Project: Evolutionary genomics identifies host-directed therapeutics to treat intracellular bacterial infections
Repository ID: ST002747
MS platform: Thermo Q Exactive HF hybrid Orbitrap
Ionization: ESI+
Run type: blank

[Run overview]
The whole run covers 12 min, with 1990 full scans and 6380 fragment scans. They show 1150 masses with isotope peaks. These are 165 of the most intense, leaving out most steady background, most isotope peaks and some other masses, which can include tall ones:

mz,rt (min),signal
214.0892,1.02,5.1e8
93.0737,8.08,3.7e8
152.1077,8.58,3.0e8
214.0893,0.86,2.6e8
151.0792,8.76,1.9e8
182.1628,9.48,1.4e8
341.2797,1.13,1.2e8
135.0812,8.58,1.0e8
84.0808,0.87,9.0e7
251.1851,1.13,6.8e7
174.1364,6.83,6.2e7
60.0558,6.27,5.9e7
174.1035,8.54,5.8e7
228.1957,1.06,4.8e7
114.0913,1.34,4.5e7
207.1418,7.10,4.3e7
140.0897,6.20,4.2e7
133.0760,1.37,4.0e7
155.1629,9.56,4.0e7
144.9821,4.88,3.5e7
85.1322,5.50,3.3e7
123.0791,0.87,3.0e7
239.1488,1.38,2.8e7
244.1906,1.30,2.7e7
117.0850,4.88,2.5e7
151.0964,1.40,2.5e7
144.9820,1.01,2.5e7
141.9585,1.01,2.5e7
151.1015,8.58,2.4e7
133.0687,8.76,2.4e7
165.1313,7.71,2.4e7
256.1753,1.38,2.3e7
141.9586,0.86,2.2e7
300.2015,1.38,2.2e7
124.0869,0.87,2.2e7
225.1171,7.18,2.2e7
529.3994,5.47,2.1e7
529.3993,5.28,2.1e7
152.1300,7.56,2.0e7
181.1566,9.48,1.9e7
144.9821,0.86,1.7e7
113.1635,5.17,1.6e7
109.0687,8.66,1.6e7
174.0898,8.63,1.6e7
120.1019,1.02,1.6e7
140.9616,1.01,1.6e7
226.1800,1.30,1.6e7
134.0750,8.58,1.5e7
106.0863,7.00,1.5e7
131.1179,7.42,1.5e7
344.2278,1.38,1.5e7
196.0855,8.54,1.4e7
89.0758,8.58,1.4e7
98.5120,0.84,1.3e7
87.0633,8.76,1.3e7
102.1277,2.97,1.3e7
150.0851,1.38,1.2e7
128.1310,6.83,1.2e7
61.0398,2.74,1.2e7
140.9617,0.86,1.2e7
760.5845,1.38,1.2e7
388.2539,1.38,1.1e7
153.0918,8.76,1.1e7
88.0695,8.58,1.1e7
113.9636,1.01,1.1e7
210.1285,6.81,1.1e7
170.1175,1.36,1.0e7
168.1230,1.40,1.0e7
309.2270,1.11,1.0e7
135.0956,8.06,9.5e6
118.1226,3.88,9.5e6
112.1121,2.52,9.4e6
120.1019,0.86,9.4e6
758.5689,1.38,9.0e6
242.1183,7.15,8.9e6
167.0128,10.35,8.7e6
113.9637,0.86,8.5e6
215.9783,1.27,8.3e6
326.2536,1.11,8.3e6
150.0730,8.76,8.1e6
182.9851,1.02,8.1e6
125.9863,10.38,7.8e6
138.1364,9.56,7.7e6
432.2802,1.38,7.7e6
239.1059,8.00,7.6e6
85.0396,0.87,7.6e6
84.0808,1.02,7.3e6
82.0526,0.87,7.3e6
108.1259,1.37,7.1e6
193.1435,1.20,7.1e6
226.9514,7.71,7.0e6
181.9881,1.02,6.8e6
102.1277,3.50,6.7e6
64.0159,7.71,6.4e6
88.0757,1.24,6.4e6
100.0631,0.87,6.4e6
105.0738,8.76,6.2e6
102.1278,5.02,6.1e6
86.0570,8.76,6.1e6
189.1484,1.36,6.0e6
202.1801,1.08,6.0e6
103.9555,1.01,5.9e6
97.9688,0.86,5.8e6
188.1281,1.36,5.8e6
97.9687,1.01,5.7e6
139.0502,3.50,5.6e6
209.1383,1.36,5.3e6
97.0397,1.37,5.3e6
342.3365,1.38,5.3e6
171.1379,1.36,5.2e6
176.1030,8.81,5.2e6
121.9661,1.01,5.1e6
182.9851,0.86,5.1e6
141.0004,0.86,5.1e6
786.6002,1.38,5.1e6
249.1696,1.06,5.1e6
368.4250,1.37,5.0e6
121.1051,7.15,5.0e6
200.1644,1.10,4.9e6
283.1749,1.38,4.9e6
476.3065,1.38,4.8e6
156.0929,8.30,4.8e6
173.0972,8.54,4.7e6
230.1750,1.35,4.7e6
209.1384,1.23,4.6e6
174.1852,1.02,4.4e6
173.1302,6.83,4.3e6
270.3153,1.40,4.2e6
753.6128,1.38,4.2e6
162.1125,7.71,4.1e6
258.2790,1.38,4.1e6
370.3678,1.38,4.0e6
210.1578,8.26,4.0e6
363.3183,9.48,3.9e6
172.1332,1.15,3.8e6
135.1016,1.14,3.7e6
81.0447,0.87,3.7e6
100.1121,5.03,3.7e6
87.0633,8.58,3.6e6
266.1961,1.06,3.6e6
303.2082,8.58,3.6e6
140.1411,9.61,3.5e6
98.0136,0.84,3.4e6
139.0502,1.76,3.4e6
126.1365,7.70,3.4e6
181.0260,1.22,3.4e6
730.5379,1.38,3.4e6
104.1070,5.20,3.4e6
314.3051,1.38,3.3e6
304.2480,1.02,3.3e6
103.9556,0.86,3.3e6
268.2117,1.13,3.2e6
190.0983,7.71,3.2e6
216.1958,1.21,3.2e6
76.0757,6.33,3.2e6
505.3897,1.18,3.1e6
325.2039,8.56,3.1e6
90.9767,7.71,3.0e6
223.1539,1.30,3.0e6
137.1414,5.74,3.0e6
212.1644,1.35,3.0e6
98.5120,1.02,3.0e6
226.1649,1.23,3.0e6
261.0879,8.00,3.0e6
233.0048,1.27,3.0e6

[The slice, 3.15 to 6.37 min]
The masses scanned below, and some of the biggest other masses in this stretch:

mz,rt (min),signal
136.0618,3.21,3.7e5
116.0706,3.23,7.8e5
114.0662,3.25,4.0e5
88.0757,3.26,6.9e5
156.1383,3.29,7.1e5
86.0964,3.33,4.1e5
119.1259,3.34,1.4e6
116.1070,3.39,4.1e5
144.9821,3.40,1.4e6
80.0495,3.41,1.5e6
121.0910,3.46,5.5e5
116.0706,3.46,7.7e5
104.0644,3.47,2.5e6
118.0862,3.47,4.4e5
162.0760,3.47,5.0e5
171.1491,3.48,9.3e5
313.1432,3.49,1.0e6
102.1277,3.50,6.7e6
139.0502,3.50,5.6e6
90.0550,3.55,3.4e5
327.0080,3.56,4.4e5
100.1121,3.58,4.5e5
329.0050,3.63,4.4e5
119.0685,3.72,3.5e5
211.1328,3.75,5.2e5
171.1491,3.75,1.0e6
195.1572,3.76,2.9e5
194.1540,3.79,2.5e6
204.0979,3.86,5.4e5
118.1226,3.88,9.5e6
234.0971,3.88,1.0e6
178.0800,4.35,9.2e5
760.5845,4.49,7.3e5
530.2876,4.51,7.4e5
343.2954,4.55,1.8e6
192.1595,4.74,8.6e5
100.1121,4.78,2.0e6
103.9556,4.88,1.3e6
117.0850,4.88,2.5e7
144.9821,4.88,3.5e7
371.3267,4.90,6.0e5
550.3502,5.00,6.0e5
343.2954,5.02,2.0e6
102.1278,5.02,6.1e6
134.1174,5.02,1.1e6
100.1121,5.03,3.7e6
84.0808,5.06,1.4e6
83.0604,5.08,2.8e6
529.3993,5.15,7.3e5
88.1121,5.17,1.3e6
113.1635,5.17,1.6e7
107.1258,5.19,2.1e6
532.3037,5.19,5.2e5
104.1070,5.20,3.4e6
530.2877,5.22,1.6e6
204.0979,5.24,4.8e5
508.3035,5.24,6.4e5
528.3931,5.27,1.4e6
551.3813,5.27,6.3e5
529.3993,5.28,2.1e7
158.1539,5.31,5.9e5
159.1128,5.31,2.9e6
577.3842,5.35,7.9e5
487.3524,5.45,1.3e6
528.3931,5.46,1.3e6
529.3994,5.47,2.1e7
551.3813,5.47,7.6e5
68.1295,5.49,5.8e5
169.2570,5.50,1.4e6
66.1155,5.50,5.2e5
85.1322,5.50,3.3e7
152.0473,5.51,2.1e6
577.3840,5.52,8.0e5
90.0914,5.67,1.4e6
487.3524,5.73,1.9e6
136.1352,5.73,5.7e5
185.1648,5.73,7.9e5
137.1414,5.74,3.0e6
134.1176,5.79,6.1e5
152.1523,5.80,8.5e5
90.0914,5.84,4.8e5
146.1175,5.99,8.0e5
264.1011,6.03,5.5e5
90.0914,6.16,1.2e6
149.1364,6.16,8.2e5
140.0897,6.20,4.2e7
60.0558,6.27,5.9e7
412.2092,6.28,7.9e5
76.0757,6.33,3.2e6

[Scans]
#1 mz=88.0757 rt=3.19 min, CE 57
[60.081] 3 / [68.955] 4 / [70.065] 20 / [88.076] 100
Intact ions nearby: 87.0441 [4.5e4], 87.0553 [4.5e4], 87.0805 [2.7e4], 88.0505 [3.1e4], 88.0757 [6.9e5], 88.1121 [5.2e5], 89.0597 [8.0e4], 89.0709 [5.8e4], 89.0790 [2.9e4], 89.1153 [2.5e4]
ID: Ion C4H10NO+, likely [M+H]+ of C4H9NO; structure open. Confidence 0.78.
Fragment ions:
  60.081 C3H10N+ loss of CO
  70.065 C4H8N+ loss of H2O
  88.076 C4H10NO+ (precursor)
Structure candidates for C4H9NO [M+H]+, most likely first:
  2-(1-Aziridinyl)ethanol, OCCN1CC1: 0.28
  2-aminobut-3-en-2-ol, C=CC(C)(N)O: 0.04
  3-aminobut-3-en-2-ol, C=C(N)C(C)O: 0.04
  something else: 0.64

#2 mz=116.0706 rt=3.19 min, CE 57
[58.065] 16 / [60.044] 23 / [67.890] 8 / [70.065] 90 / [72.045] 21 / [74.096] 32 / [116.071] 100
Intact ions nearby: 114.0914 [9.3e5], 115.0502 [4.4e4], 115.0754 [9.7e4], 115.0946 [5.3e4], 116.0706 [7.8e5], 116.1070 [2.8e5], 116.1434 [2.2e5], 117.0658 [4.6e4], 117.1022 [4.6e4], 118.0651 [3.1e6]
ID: Likely Proline, O=C(O)C1CCCN1 or a close isomer (C5H9NO2, [M+H]+). Confidence 0.77. Likely class: Carboxylic acids and derivatives.
Fragment ions:
  58.065 C3H8N+ loss of C2H2O2
  60.044 C2H6NO+ loss of C3H4O
  70.065 C4H8N+ loss of CH2O2
  72.045 C3H6NO+ loss of C2H4O
  116.071 C5H10NO2+ (precursor)
Structure candidates for C5H9NO2 [M+H]+, most likely first:
  Proline, O=C(O)C1CCCN1: 0.24
  2-(prop-1-enylamino)acetic acid, CC=CNCC(=O)O: 0.03
  something else: 0.73

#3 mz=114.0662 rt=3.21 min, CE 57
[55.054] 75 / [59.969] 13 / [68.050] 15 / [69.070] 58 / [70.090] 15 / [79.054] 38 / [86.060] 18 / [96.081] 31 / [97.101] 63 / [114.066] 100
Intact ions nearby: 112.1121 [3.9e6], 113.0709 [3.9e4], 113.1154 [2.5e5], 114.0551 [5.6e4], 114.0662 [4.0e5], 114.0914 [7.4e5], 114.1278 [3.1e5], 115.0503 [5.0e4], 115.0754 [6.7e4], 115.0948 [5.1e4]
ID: Tentative composition C4H8N3O+. The spectrum may be mixed.

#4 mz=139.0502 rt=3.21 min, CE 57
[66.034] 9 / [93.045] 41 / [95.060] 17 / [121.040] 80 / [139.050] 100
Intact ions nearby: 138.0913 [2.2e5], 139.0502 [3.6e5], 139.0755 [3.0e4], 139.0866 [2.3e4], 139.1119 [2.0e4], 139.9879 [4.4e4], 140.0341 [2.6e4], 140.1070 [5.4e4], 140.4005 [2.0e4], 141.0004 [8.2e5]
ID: [M+H]+ of C6H6N2O2; best candidate, uncertain: Urocanic acid, O=C(O)C=Cc1cnc[nH]1. Confidence 0.56.
Fragment ions:
  66.034 C4H4N+ loss of C2H3NO2
  93.045 C5H5N2+ loss of CH2O2
  95.060 C5H7N2+ loss of CO2
  121.040 C6H5N2O+ loss of H2O
  139.050 C6H7N2O2+ (precursor)
Structure candidates for C6H6N2O2 [M+H]+, most likely first:
  Urocanic acid, O=C(O)C=Cc1cnc[nH]1: 0.56
  something else: 0.44

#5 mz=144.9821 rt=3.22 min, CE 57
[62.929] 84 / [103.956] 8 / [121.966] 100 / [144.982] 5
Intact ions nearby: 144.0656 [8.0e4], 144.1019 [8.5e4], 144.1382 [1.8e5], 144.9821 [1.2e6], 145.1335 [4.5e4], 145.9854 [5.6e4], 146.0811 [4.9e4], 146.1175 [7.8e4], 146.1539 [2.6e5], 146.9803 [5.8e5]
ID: Reads as inorganic or metal-containing ion. Confidence 0.80.

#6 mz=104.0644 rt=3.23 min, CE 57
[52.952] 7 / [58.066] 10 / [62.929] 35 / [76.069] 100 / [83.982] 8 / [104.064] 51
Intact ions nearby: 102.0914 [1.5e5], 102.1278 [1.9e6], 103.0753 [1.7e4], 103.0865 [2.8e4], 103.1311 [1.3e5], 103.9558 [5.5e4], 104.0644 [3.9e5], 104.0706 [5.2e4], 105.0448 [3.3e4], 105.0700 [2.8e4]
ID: Neutral losses: CO to 76.069. No formula scored well. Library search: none.

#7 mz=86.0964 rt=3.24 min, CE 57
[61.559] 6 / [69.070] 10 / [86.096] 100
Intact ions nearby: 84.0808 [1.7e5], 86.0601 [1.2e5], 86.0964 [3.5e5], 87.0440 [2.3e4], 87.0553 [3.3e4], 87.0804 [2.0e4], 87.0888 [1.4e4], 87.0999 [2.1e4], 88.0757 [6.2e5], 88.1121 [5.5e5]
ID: Ion formula C5H12N+; adduct and structure open. This scan alone may not settle the call. Confidence 0.98.
Fragment ions:
  69.070 C5H9+ loss of NH3
  86.096 C5H12N+ (precursor)

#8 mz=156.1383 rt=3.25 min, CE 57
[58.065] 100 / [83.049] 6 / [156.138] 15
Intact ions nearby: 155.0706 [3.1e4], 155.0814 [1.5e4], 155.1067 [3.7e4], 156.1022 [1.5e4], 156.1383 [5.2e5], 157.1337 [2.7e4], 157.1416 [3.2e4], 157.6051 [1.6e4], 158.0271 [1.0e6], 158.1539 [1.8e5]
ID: [M+H]+ of C9H17NO, probably Triacetonamine, CC1(C)CC(=O)CC(C)(C)N1. Confidence 0.85. Likely class: Piperidines.
Fragment ions:
  58.065 C3H8N+ loss of C6H10O
  83.049 C5H7O+ loss of C4H11N
  156.138 C9H18NO+ (precursor)
Structure candidates for C9H17NO [M+H]+, most likely first:
  Triacetonamine, CC1(C)CC(=O)CC(C)(C)N1: 0.85
  something else: 0.15

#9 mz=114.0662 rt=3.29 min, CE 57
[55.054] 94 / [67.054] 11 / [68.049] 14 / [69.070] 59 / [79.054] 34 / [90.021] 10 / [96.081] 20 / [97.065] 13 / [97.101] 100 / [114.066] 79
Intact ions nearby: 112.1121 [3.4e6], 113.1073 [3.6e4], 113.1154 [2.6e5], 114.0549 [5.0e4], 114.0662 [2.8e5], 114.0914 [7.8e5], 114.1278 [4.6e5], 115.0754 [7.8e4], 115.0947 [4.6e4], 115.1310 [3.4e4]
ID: Tentative composition C4H8N3O+. The spectrum may be mixed.

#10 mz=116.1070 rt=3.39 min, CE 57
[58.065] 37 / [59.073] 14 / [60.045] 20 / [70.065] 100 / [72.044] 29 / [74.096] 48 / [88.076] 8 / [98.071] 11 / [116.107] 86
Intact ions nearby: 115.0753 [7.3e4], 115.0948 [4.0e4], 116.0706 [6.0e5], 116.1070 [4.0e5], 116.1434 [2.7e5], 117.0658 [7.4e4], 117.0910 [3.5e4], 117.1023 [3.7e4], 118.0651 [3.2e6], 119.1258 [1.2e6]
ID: Ion formula C6H14NO+; adduct and structure open. Confidence 1.00.
Fragment ions:
  58.065 C3H8N+ loss of C3H6O
  60.045 C2H6NO+ loss of C4H8
  70.065 C4H8N+ loss of C2H6O
  72.044 C3H6NO+ loss of C3H8
  74.096 C4H12N+ loss of C2H2O
  88.076 C4H10NO+ loss of C2H4
  116.107 C6H14NO+ (precursor)
Structure candidates for C6H14NO [M]+, most likely first:
  Acetonyltrimethylammonium, CC(=O)C[N+](C)(C)C: 0.34
  something else: 0.66

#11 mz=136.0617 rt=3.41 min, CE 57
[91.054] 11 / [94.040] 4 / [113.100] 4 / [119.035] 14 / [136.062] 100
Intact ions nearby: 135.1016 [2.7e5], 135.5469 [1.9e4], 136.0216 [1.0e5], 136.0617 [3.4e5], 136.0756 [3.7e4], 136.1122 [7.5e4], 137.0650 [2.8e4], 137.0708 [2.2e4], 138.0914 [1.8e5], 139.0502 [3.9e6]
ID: Ion formula C5H6N5+; adduct and structure open. Confidence 1.00.
Fragment ions:
  94.040 C4H4N3+ loss of CH2N2
  119.035 C5H3N4+ loss of NH3
  136.062 C5H6N5+ (precursor)

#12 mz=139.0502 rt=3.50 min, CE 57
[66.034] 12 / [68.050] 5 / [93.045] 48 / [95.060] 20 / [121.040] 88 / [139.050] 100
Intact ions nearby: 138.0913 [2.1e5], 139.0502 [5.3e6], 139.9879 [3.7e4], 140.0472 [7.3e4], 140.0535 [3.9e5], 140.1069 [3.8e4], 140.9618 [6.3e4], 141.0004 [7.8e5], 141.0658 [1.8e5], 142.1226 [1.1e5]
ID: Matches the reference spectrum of Urocanic acid. Formula C6H6N2O2, ion [M+H]+, structure O=C(O)C=Cc1cnc[nH]1.
Fragment ions:
  66.034 C4H4N+ loss of C2H3NO2
  68.050 C4H6N+ loss of C2HNO2
  93.045 C5H5N2+ loss of CH2O2
  95.060 C5H7N2+ loss of CO2
  121.040 C6H5N2O+ loss of H2O
  139.050 C6H7N2O2+ (precursor)

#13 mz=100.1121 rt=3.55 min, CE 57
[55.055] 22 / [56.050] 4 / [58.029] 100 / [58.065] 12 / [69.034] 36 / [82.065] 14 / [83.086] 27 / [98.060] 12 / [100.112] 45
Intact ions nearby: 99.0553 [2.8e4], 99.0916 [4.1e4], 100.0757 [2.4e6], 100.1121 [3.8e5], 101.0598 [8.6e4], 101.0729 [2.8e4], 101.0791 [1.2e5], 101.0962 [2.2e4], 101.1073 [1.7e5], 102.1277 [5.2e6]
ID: Ion C6H14N+, likely [M+H]+ of C6H13N; structure open. The spectrum may be mixed.

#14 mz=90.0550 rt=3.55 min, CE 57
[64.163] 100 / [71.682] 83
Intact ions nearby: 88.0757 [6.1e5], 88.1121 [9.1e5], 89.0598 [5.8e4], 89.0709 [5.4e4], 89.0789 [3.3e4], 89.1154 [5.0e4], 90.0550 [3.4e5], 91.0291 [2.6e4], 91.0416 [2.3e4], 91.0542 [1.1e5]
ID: Ion formula C3H8NO2+; adduct and structure open. May be an in-source fragment. Some main peaks are unassigned, so the spectrum may be mixed.

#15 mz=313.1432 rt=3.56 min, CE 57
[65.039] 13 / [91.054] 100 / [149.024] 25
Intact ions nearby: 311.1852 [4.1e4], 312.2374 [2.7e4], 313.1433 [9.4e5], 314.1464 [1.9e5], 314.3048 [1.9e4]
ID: Likely Benzyl butyl phthalate, CCCCOC(=O)c1ccccc1C(=O)OCc1ccccc1 or a close isomer (C19H20O4, [M+H]+). Confidence 0.85.
Fragment ions:
  65.039 C5H5+
  91.054 C7H7+
  149.024 C8H5O3+

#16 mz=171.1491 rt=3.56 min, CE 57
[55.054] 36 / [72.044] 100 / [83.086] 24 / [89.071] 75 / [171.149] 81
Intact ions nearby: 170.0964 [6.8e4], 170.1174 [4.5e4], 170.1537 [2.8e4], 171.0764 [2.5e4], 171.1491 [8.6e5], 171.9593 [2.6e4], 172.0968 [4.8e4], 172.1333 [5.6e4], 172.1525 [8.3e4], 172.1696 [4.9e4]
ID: Ion C9H19N2O+, likely [M+H]+ of C9H18N2O; structure open. Confidence 0.90.
Fragment ions:
  55.054 C4H7+
  72.044 C3H6NO+ loss of C6H13N
  83.086 C6H11+ loss of C3H8N2O
  89.071 C3H9N2O+ loss of C6H10
  171.149 C9H19N2O+ (precursor)
Structure candidates for C9H18N2O [M+H]+, most likely first:
  3-Cyclohexyl-1,1-dimethylurea, CN(C)C(=O)NC1CCCCC1: 0.28
  something else: 0.72

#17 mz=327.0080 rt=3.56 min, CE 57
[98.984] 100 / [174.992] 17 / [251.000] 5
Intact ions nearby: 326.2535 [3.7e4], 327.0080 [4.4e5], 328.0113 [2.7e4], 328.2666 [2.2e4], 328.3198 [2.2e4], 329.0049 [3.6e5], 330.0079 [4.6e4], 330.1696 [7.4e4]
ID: Tentative composition C9H19Cl3O4P+. Confidence 0.88.

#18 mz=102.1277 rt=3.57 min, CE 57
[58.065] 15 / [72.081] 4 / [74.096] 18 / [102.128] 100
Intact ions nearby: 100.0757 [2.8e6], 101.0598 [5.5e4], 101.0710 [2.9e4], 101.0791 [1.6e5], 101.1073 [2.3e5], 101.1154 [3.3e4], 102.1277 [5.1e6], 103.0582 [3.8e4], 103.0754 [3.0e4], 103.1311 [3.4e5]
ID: [M+H]+ of C6H15N, probably Triethylamine, CCN(CC)CC. Confidence 0.77. Likely class: Organonitrogen compounds.
Fragment ions:
  58.065 C3H8N+ loss of C3H8
  72.081 C4H10N+ loss of C2H6
  74.096 C4H12N+ loss of C2H4
  102.128 C6H16N+ (precursor)
Structure candidates for C6H15N [M+H]+, most likely first:
  Triethylamine, CCN(CC)CC: 0.77
  something else: 0.23

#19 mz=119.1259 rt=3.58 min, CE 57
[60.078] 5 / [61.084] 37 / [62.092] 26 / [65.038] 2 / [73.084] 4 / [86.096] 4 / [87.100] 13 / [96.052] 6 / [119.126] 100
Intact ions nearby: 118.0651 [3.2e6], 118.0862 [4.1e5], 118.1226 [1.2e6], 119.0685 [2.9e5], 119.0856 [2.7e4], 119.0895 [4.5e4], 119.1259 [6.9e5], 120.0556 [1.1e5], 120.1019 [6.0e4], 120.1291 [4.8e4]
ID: Ion formula C6H16NO+; adduct and structure open. What was isolated is the M+1 isotope of that ion.

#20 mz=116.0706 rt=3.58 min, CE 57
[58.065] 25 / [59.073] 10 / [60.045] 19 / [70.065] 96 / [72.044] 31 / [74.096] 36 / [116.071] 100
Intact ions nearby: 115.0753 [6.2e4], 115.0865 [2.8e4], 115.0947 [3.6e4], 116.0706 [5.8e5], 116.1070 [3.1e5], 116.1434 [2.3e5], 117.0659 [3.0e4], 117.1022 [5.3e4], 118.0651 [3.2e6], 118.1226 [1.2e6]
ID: Tentatively Proline, O=C(O)C1CCCN1 or a related isomer (C5H9NO2, [M+H]+). Confidence 0.53. The spectrum may be mixed.
Fragment ions:
  58.065 C3H8N+ loss of C2H2O2
  60.045 C2H6NO+ loss of C3H4O
  70.065 C4H8N+ loss of CH2O2
  72.044 C3H6NO+ loss of C2H4O
  116.071 C5H10NO2+ (precursor)
Structure candidates for C5H9NO2 [M+H]+, most likely first:
  Proline, O=C(O)C1CCCN1: 0.37
  something else: 0.63

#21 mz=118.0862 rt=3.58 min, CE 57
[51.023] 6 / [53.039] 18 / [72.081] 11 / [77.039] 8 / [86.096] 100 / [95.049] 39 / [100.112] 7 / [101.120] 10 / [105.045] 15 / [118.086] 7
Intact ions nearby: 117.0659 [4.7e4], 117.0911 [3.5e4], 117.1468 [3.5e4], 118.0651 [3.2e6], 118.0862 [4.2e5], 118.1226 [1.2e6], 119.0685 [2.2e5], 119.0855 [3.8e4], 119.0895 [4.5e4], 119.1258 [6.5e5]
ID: Ion formula C5H12NO2+; adduct and structure open. The spectrum may be mixed.

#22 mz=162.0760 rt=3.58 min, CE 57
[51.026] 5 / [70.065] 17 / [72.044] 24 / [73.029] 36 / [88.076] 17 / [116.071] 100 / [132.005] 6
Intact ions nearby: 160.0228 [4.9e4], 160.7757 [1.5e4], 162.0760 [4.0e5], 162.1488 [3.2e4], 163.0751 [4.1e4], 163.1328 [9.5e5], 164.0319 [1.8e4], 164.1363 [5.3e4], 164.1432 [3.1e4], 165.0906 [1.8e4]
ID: Ion C6H12NO4+, likely [M+H]+ of C6H11NO4; structure open. Confidence 0.90. Likely class: Carboxylic acids and derivatives.
Fragment ions:
  70.065 C4H8N+ loss of C2H4O4
  72.044 C3H6NO+ loss of C3H6O3
  73.029 C3H5O2+ loss of C3H7NO2
  88.076 C4H10NO+ loss of C2H2O3
  116.071 C5H10NO2+ loss of CH2O2

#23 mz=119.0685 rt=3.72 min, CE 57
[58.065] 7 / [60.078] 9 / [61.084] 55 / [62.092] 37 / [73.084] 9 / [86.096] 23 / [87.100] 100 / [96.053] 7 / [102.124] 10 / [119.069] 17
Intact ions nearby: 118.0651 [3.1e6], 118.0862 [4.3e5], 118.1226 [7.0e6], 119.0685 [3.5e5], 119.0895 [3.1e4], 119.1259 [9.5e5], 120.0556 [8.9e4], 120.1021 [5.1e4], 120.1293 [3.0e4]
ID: Ion formula C8H8N+; adduct and structure open. What was isolated is the M+1 isotope of that ion. The spectrum may be mixed.

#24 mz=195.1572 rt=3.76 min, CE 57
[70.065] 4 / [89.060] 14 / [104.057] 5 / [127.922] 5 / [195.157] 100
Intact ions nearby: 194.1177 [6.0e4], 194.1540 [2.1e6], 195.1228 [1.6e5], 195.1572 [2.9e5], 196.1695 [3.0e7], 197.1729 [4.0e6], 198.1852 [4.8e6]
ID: Ion formula C12H20NO+; adduct and structure open. What was isolated is the M+1 isotope of that ion.

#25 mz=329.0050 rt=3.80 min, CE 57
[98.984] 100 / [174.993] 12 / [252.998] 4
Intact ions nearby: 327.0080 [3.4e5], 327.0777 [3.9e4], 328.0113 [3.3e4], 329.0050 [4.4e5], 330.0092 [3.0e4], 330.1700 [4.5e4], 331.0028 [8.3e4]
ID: Tentative composition C9H19Cl3O4P+. What was isolated is the M+2 isotope of that ion. Confidence 0.86.

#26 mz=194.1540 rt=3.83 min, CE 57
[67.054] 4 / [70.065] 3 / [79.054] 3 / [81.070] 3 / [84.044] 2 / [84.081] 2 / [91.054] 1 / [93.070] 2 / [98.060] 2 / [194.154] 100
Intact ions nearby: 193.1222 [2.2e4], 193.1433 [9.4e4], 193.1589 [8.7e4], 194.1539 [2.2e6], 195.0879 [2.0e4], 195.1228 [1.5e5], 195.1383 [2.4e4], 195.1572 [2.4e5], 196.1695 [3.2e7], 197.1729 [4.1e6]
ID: Ion C12H20NO+, likely [M+H]+ of C12H19NO; structure open. Confidence 0.86.
Fragment ions:
  67.054 C5H7+
  70.065 C4H8N+
  79.054 C6H7+
  81.070 C6H9+
  84.044 C4H6NO+
  84.081 C5H10N+
  91.054 C7H7+
  93.070 C7H9+
  98.060 C5H8NO+ loss of C7H12
  194.154 C12H20NO+ (precursor)
Structure candidates for C12H19NO [M+H]+, most likely first:
  1-azatricyclo[7.3.1.05,13]tridecan-2-one, O=C1CCC2CCCC3CCCN1C32: 0.15
  4-methyl-9-azatricyclo[7.3.0.03,5]dodecan-8-one, CC1C2CCC(=O)N3CCCC3CC12: 0.06
  C=CCC1CCCC(=O)N2CCCC12: 0.05
  something else: 0.74

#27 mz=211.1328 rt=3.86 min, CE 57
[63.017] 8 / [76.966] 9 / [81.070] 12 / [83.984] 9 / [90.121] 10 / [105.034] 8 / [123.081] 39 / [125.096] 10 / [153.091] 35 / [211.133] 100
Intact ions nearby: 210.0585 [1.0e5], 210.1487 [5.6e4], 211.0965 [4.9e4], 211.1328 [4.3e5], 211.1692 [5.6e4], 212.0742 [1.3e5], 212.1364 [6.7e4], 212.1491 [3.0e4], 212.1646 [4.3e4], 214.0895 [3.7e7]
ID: Ion formula C12H19O3+; adduct and structure open. Confidence 0.99.
Fragment ions:
  81.070 C6H9+
  83.984 C3O3+•
  105.034 C7H5O+
  123.081 C8H11O+ loss of C4H8O2
  125.096 C8H13O+ loss of C4H6O2
  153.091 C9H13O2+ loss of C3H6O
  211.133 C12H19O3+ (precursor)

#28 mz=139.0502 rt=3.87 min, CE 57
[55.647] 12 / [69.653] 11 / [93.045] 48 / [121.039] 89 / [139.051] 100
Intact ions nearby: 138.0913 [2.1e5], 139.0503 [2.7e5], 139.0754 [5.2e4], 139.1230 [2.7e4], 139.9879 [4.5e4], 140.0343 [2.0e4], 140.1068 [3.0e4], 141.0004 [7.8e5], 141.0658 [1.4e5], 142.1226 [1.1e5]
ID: [M+H]+ of C6H6N2O2; best candidate, uncertain: Urocanic acid, O=C(O)C=Cc1cnc[nH]1. Confidence 0.56.
Fragment ions:
  93.045 C5H5N2+ loss of CH2O2
  121.039 C6H5N2O+ loss of H2O
  139.051 C6H7N2O2+ (precursor)
Structure candidates for C6H6N2O2 [M+H]+, most likely first:
  Urocanic acid, O=C(O)C=Cc1cnc[nH]1: 0.56
  1H-1,4-diazepine-2-carboxylic acid, O=C(O)C1=CN=CC=CN1: 0.08
  something else: 0.36

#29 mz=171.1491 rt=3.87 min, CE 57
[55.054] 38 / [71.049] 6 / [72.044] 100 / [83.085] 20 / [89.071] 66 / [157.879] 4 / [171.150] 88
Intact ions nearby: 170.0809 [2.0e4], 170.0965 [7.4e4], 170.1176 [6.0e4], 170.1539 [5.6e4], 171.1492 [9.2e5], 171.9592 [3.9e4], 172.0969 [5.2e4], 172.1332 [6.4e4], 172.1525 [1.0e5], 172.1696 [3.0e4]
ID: Ion C9H19N2O+, likely [M+H]+ of C9H18N2O; structure open. Confidence 0.89.
Fragment ions:
  55.054 C4H7+
  71.049 C4H7O+
  72.044 C3H6NO+ loss of C6H13N
  83.085 C6H11+ loss of C3H8N2O
  89.071 C3H9N2O+ loss of C6H10
  171.150 C9H19N2O+ (precursor)
Structure candidates for C9H18N2O [M+H]+, most likely first:
  3-Cyclohexyl-1,1-dimethylurea, CN(C)C(=O)NC1CCCCC1: 0.28
  something else: 0.72

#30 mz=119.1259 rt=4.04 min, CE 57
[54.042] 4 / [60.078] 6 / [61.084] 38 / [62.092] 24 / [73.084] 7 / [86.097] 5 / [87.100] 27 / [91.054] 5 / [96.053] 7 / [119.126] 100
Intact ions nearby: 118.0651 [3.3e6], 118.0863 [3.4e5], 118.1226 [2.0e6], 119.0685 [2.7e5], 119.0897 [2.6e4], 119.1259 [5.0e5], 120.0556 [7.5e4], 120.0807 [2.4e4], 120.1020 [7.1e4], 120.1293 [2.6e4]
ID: Ion formula C6H16NO+; adduct and structure open. What was isolated is the M+1 isotope of that ion.

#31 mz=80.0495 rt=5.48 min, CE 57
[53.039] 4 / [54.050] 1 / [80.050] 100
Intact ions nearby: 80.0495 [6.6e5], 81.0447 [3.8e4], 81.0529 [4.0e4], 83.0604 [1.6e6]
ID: Ion formula C5H6N+; adduct and structure open. Confidence 1.00.
Fragment ions:
  53.039 C4H5+ loss of HCN
  80.050 C5H6N+ (precursor)

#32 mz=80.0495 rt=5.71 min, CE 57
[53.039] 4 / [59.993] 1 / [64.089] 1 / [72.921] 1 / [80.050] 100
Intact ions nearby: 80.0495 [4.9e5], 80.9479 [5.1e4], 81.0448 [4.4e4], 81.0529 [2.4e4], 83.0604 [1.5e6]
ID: Ion formula C5H6N+; adduct and structure open. Confidence 1.00.
Fragment ions:
  53.039 C4H5+ loss of HCN
  80.050 C5H6N+ (precursor)

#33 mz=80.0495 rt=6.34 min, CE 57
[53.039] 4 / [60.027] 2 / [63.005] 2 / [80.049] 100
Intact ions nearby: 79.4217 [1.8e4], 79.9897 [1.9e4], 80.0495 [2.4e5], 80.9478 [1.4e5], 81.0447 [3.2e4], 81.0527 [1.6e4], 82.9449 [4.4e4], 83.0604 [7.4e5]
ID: Ion formula C5H6N+; adduct and structure open. Confidence 1.00.
Fragment ions:
  53.039 C4H5+ loss of HCN
  80.049 C5H6N+ (precursor)

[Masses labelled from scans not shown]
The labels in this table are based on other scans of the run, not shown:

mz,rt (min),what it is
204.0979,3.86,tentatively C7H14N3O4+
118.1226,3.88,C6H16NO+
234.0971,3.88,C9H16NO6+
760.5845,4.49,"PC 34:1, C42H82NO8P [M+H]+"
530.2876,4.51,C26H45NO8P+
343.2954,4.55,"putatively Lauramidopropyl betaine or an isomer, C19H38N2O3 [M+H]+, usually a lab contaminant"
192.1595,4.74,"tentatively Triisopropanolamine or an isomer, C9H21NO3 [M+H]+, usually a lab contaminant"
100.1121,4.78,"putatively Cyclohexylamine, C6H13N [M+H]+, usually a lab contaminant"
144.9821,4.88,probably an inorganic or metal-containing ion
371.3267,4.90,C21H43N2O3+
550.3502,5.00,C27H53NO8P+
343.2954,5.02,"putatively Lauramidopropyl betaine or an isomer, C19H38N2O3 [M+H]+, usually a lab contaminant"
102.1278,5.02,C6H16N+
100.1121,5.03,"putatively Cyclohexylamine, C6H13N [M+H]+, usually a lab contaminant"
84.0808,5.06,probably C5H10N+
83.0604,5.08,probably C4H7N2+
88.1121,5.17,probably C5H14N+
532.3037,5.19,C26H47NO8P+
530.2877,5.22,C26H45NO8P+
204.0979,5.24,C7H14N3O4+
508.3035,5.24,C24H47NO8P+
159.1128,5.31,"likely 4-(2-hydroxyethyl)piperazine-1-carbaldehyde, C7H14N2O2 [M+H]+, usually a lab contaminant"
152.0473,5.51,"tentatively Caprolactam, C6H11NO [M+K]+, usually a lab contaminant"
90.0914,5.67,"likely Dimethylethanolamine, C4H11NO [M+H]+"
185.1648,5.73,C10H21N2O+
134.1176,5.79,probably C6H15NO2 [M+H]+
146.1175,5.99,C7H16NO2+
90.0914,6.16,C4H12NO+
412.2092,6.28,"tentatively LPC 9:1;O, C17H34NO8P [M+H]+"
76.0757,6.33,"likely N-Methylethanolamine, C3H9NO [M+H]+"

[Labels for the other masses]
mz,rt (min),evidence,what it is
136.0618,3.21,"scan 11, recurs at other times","C5H6N5+ (perhaps background, or a peak's tail)"
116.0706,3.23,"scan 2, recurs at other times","likely Proline or an isomer, C5H9NO2 [M+H]+ (perhaps background, or a peak's tail)"
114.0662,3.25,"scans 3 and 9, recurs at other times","tentatively C4H8N3O+ (the spectrum may be mixed) (perhaps background, or a peak's tail)"
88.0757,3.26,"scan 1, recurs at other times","probably C4H9NO [M+H]+ (perhaps background, or a peak's tail)"
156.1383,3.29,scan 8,"likely Triacetonamine, C9H17NO [M+H]+, usually a lab contaminant"
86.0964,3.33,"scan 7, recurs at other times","probably C5H12N+ (perhaps background, or a peak's tail)"
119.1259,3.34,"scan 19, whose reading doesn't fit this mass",unlabelled
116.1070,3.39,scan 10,C6H14NO+
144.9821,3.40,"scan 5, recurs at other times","probably an inorganic or metal-containing ion (perhaps background, or a peak's tail)"
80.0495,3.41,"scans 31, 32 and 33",C5H6N+
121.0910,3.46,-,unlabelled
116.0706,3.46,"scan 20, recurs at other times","tentatively Proline or an isomer, C5H9NO2 [M+H]+ (the spectrum may be mixed) (perhaps background, or a peak's tail)"
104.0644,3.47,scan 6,unlabelled
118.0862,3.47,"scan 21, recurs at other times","probably C5H12NO2+ (the spectrum may be mixed) (perhaps background, or a peak's tail)"
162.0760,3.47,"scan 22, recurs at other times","probably C6H11NO4 [M+H]+ (perhaps background, or a peak's tail)"
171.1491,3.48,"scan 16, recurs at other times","probably C9H18N2O [M+H]+ (perhaps background, or a peak's tail)"
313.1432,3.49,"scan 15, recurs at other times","likely Benzyl butyl phthalate or an isomer, C19H20O4 [M+H]+, usually a lab contaminant (perhaps background, or a peak's tail)"
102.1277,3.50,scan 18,"likely Triethylamine, C6H15N [M+H]+, usually a lab contaminant"
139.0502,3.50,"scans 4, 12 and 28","putatively Urocanic acid, C6H6N2O2 [M+H]+"
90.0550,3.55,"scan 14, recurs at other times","probably C3H8NO2+ (the spectrum may be mixed) (perhaps background, or a peak's tail)"
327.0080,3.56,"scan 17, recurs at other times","tentatively C9H19Cl3O4P+ (perhaps background, or a peak's tail)"
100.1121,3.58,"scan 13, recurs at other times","probably C6H13N [M+H]+ (the spectrum may be mixed) (perhaps background, or a peak's tail)"
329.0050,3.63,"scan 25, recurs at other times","perhaps an isotope peak of C9H19Cl3O4P+ (perhaps background, or a peak's tail)"
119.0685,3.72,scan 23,perhaps an isotope peak of C8H8N+
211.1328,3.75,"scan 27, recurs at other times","C12H19O3+ (perhaps background, or a peak's tail)"
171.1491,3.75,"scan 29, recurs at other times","probably C9H18N2O [M+H]+ (perhaps background, or a peak's tail)"
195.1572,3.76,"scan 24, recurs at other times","perhaps an isotope peak of C12H20NO+ (perhaps background, or a peak's tail)"
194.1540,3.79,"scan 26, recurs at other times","probably C12H19NO [M+H]+ (perhaps background, or a peak's tail)"
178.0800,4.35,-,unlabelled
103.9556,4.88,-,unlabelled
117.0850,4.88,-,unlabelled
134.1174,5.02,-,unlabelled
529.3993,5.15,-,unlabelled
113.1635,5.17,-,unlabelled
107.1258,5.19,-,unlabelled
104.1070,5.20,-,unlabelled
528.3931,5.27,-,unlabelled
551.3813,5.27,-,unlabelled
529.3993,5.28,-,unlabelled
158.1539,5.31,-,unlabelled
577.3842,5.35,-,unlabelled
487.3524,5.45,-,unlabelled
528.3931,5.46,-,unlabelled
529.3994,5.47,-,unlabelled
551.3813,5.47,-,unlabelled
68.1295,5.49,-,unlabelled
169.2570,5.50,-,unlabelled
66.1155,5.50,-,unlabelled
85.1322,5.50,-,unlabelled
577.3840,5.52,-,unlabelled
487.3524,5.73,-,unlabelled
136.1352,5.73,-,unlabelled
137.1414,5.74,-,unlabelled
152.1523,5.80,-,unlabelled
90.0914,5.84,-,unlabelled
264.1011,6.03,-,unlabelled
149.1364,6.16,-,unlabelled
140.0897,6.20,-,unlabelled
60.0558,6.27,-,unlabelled